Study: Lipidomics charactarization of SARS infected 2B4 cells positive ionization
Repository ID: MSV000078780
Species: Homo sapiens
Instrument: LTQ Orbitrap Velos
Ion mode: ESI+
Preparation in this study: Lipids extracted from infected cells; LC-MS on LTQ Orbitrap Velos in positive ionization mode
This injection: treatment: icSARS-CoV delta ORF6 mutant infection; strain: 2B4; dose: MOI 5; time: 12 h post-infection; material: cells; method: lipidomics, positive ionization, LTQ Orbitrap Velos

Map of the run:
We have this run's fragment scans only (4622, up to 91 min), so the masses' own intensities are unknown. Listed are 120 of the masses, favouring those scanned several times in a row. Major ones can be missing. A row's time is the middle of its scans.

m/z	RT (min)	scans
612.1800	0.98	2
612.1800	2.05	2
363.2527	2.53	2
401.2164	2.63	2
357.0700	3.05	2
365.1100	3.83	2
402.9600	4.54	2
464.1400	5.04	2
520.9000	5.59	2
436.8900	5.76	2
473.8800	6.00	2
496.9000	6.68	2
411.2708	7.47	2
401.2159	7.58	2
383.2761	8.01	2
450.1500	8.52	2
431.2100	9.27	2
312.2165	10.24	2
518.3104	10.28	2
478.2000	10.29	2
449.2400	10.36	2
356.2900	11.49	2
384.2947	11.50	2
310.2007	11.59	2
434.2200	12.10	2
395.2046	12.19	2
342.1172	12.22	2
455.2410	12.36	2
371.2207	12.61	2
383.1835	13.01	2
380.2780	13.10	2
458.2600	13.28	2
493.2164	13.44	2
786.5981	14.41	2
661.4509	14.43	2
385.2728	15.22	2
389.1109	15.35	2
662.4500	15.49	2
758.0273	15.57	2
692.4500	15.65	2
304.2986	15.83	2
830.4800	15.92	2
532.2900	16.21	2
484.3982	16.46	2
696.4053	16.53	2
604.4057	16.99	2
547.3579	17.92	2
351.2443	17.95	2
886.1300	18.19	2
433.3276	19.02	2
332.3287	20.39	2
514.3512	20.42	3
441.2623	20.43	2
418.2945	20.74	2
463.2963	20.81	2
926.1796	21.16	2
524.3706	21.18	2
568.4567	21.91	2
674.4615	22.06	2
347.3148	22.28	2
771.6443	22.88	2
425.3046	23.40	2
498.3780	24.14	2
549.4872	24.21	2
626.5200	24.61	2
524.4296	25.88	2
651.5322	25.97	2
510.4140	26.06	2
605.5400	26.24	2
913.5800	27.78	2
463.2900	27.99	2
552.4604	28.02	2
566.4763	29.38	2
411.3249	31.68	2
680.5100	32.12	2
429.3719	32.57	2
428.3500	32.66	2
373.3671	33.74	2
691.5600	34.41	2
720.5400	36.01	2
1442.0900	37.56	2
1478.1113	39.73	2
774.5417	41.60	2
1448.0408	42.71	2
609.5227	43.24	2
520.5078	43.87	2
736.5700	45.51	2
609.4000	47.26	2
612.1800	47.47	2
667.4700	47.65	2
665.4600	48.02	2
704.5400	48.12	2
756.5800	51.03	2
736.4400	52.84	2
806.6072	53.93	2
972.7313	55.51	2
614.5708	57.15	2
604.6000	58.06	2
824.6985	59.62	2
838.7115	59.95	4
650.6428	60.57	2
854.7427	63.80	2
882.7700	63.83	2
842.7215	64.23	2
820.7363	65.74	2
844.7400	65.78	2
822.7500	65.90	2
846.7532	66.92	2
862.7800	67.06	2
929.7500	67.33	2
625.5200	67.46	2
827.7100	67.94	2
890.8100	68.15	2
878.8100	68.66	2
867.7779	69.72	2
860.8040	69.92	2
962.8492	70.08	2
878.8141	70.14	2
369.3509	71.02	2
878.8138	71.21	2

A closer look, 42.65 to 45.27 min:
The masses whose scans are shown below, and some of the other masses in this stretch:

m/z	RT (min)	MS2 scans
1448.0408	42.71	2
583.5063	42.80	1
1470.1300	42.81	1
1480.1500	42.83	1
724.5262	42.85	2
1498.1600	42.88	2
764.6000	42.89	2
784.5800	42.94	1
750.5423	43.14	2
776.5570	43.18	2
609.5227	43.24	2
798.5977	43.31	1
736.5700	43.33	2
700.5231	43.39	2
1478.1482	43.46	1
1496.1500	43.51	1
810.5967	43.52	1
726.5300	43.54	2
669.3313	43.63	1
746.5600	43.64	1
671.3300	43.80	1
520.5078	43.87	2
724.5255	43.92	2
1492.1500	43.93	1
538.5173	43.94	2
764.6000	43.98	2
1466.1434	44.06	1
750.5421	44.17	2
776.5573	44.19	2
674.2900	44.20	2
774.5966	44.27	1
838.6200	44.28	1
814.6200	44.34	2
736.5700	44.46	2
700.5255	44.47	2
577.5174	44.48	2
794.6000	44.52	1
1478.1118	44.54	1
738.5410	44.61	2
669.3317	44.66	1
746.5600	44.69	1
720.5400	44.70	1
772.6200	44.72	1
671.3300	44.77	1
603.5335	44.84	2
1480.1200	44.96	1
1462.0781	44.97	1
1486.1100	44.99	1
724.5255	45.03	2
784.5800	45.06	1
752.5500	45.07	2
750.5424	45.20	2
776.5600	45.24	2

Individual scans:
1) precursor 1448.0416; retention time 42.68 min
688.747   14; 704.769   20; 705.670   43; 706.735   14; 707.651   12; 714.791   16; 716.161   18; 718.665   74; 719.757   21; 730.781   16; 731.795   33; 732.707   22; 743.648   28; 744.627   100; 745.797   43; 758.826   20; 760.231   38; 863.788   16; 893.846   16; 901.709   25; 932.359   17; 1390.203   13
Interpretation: Ion formula probably C82H149N2O14P2+. This ion alone may not settle the call. Some main peaks are unassigned, so the spectrum may be mixed.

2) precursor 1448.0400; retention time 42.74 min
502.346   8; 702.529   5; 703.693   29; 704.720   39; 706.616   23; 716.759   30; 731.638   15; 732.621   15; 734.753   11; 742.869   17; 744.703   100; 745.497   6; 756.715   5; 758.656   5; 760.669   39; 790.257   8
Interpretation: Ion formula probably C82H149N2O14P2+. This ion alone may not settle the call. Some main peaks are unassigned, so the spectrum may be mixed.

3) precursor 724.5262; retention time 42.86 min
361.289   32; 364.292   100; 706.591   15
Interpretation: Ion formula probably C41H75NO7P+. A better scan would help confirm this.

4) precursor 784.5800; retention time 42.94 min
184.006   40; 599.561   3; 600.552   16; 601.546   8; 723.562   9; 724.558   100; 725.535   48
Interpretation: Ion formula probably C44H83NO8P+. A better scan would help confirm this. Confidence 0.59.
Peak formulas, by exact mass:
725.535 C41H76NO7P+•
600.552 C43H70N+

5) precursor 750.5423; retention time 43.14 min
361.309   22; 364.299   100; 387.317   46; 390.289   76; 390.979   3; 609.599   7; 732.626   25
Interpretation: Composition C43H77NO7P+; not identified further. Confidence 0.93. Likely class: Glycerophospholipids. A better scan would help confirm this.
Peak formulas, by exact mass:
364.299 C26H38N+
361.309 C24H41O2+

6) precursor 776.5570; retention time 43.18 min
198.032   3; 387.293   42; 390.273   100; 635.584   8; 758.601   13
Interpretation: Composition C45H79NO7P+; not identified further. A better scan would help confirm this.

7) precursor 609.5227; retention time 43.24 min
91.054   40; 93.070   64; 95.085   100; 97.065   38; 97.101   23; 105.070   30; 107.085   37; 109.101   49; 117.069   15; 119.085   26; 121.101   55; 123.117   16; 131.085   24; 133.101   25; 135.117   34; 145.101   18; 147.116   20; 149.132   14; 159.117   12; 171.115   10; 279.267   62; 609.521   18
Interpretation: Ranked ion formulas (unconfirmed): C41H69O3+ 0.85. If right, neutral C41H68O3, [M+H]+. If C41H69O3+: assigned ions: 279.267 C19H35O+, 159.117 C12H15+, 149.132 C11H17+, 147.116 C11H15+, 145.101 C11H13+, 135.117 C10H15+, 133.101 C10H13+, 131.085 C10H11+, 123.117 C9H15+, 121.101 C9H13+, 119.085 C9H11+, 117.069 C9H9+, 109.101 C8H13+, 107.085 C8H11+, 105.070 C8H9+, 97.101 C7H13+, 97.065 C6H9O+, 95.085 C7H11+, 93.070 C7H9+, 91.054 C7H7+. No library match.

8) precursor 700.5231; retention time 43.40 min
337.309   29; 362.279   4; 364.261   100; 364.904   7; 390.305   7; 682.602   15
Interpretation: Composition C39H75NO7P+; not identified further. Confidence 0.94. Likely class: Glycerophospholipids. A better scan would help confirm this.
Peak formulas, by exact mass:
364.261 C18H39NO4P+
337.309 C22H41O2+

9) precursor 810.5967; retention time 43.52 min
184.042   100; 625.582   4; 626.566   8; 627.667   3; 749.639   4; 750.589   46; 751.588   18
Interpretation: Ion formula probably C46H85NO8P+.

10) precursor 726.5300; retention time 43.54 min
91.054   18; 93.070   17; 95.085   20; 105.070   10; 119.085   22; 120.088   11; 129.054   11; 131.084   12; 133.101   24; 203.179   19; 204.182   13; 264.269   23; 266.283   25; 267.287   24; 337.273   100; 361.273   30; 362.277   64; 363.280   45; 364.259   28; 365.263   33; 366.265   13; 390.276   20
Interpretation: Small ions: 133.101 C10H13+, 119.085 C9H11+, 105.070 C8H9+, 95.085 C7H11+, 93.070 C7H9+, 91.054 C7H7+. No formula scored well. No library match.

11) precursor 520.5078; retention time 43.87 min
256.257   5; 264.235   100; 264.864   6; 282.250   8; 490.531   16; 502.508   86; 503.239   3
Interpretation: Composition C34H66NO2+; not identified further. A better scan would help confirm this. Some main peaks are unassigned, so the spectrum may be mixed.

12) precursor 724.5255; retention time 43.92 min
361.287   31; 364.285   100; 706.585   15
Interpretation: Composition C41H75NO7P+; not identified further. Confidence 0.97. Likely class: Glycerophospholipids. A better scan would help confirm this.
Peak formulas, by exact mass:
364.285 C22H38NO3+
361.287 C20H42O3P+

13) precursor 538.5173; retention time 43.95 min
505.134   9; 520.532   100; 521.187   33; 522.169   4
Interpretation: Composition C34H68NO3+; not identified further. A better scan would help confirm this. Some main peaks are unassigned, so the spectrum may be mixed.

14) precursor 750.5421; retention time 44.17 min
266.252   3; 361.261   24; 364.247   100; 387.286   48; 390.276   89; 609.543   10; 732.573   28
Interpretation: Ion formula probably C43H77NO7P+. Confidence 0.84. Likely class: Glycerophospholipids.
Peak formulas, by exact mass:
390.276 C20H41NO4P+
364.247 C21H34NO4+
361.261 C22H35NO3+•

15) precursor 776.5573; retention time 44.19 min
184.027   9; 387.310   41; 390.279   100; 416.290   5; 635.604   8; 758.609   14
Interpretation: Ion formula probably C45H79NO7P+. Confidence 0.72.
Peak formulas, by exact mass:
390.279 C27H36NO+

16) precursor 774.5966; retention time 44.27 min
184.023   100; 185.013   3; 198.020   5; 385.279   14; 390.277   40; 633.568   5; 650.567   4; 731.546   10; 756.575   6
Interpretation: Ion formula probably C43H85NO8P+. A better scan would help confirm this. Confidence 0.69.
Peak formulas, by exact mass:
390.277 C20H41NO4P+
184.023 C7H6NO5+

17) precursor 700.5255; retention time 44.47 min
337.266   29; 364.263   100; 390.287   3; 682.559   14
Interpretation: Ion formula probably C39H75NO7P+. Confidence 0.84. Likely class: Glycerophospholipids.
Peak formulas, by exact mass:
364.263 C25H34NO+

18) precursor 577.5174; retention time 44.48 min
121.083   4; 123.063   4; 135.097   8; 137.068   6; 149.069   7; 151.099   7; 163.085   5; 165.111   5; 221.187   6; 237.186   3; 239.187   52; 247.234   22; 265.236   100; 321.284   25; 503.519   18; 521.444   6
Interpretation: Composition C37H69O4+; not identified further. A better scan would help confirm this. Some main peaks are unassigned, so the spectrum may be mixed.

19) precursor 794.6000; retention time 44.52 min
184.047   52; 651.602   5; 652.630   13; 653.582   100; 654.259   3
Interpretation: Ion formula probably C46H85NO7P+. A better scan would help confirm this.

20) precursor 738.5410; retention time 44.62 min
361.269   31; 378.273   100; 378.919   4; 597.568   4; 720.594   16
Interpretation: Ion formula probably C42H77NO7P+.

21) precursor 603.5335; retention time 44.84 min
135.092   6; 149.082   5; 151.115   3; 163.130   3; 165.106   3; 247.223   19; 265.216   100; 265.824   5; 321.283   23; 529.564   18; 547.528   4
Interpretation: Ion formula probably C39H71O4+. A better scan would help confirm this. Confidence 0.76.
Peak formulas, by exact mass:
265.216 C17H29O2+
149.082 C6H13O4+

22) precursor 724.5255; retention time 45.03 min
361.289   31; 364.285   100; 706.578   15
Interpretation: Ion formula probably C41H75NO7P+. Confidence 0.82. Likely class: Glycerophospholipids. A better scan would help confirm this.
Peak formulas, by exact mass:
364.285 C22H38NO3+
361.289 C27H37+

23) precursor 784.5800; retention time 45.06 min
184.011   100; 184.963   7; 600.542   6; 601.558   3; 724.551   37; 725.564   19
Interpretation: Ion formula probably C44H83NO8P+. A better scan would help confirm this.

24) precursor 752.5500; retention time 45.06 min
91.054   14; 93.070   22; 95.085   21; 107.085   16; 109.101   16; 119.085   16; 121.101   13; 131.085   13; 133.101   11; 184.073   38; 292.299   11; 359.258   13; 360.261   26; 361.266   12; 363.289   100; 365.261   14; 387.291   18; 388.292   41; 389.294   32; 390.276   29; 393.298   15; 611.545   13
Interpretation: Ion formula probably C43H77NO7P+. What was isolated is the M+2 isotope of that ion. Confidence 0.60.

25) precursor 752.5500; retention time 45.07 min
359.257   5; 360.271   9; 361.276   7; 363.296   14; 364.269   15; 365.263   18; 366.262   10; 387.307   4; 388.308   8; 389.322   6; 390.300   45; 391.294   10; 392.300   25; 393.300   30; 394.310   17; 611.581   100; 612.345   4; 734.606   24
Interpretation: Ion formula probably C43H77NO7P+. What was isolated is the M+2 isotope of that ion.

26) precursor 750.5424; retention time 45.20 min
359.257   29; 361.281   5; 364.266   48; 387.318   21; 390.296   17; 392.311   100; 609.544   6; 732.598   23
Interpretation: Ion formula probably C43H77NO7P+. A better scan would help confirm this.

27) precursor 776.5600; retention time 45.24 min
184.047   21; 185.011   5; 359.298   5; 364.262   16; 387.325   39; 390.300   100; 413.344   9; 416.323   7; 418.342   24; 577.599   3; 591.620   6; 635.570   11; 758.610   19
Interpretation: Composition C45H79NO7P+; not identified further. Confidence 0.93. Likely class: Glycerophospholipids. A better scan would help confirm this.
Peak formulas, by exact mass:
418.342 C27H46O3+•
390.300 C24H40NO3+
387.325 C26H43O2+

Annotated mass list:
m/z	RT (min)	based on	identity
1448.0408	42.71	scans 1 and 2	tentatively C82H149N2O14P2+ (the spectrum may be mixed)
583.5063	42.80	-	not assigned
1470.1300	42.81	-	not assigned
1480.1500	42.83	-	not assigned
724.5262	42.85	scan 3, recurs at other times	tentatively C41H75NO7P+ (perhaps background, or a peak's tail)
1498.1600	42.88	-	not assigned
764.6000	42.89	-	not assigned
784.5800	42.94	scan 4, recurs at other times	tentatively C44H83NO8P+ (perhaps background, or a peak's tail)
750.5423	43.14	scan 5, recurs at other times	probably C43H77NO7P+ (perhaps background, or a peak's tail)
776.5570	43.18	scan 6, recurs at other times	probably C45H79NO7P+ (perhaps background, or a peak's tail)
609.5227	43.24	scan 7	not assigned
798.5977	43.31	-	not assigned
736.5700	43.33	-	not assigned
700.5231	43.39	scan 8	probably C39H75NO7P+
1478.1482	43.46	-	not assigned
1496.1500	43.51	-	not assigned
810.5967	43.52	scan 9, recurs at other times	tentatively C46H85NO8P+ (perhaps background, or a peak's tail)
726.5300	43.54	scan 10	not assigned
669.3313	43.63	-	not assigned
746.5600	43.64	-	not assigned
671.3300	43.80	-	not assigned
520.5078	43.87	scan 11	probably C34H66NO2+ (the spectrum may be mixed)
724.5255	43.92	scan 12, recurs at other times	probably C41H75NO7P+ (perhaps background, or a peak's tail)
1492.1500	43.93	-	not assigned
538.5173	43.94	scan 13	probably C34H68NO3+ (the spectrum may be mixed)
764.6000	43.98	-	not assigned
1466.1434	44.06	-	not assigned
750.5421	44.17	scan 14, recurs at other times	tentatively C43H77NO7P+ (perhaps background, or a peak's tail)
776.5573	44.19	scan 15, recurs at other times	tentatively C45H79NO7P+ (perhaps background, or a peak's tail)
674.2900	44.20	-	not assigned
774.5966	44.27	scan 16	tentatively C43H85NO8P+
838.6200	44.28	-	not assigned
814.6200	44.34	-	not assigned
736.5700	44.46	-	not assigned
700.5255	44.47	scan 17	tentatively C39H75NO7P+
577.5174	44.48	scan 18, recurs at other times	probably C37H69O4+ (the spectrum may be mixed) (perhaps background, or a peak's tail)
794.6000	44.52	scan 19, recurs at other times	tentatively C46H85NO7P+ (perhaps background, or a peak's tail)
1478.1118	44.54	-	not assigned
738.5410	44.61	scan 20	tentatively C42H77NO7P+
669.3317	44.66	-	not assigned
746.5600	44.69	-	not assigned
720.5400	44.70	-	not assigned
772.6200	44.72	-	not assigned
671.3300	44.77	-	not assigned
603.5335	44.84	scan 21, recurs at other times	tentatively C39H71O4+ (perhaps background, or a peak's tail)
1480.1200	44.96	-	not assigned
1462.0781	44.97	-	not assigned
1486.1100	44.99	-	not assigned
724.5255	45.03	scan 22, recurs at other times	tentatively C41H75NO7P+ (perhaps background, or a peak's tail)
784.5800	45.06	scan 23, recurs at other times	tentatively C44H83NO8P+ (perhaps background, or a peak's tail)
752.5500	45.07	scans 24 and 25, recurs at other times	perhaps an isotope peak of C43H77NO7P+ (perhaps background, or a peak's tail)
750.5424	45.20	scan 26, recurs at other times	tentatively C43H77NO7P+ (perhaps background, or a peak's tail)
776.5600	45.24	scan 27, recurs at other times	probably C45H79NO7P+ (perhaps background, or a peak's tail)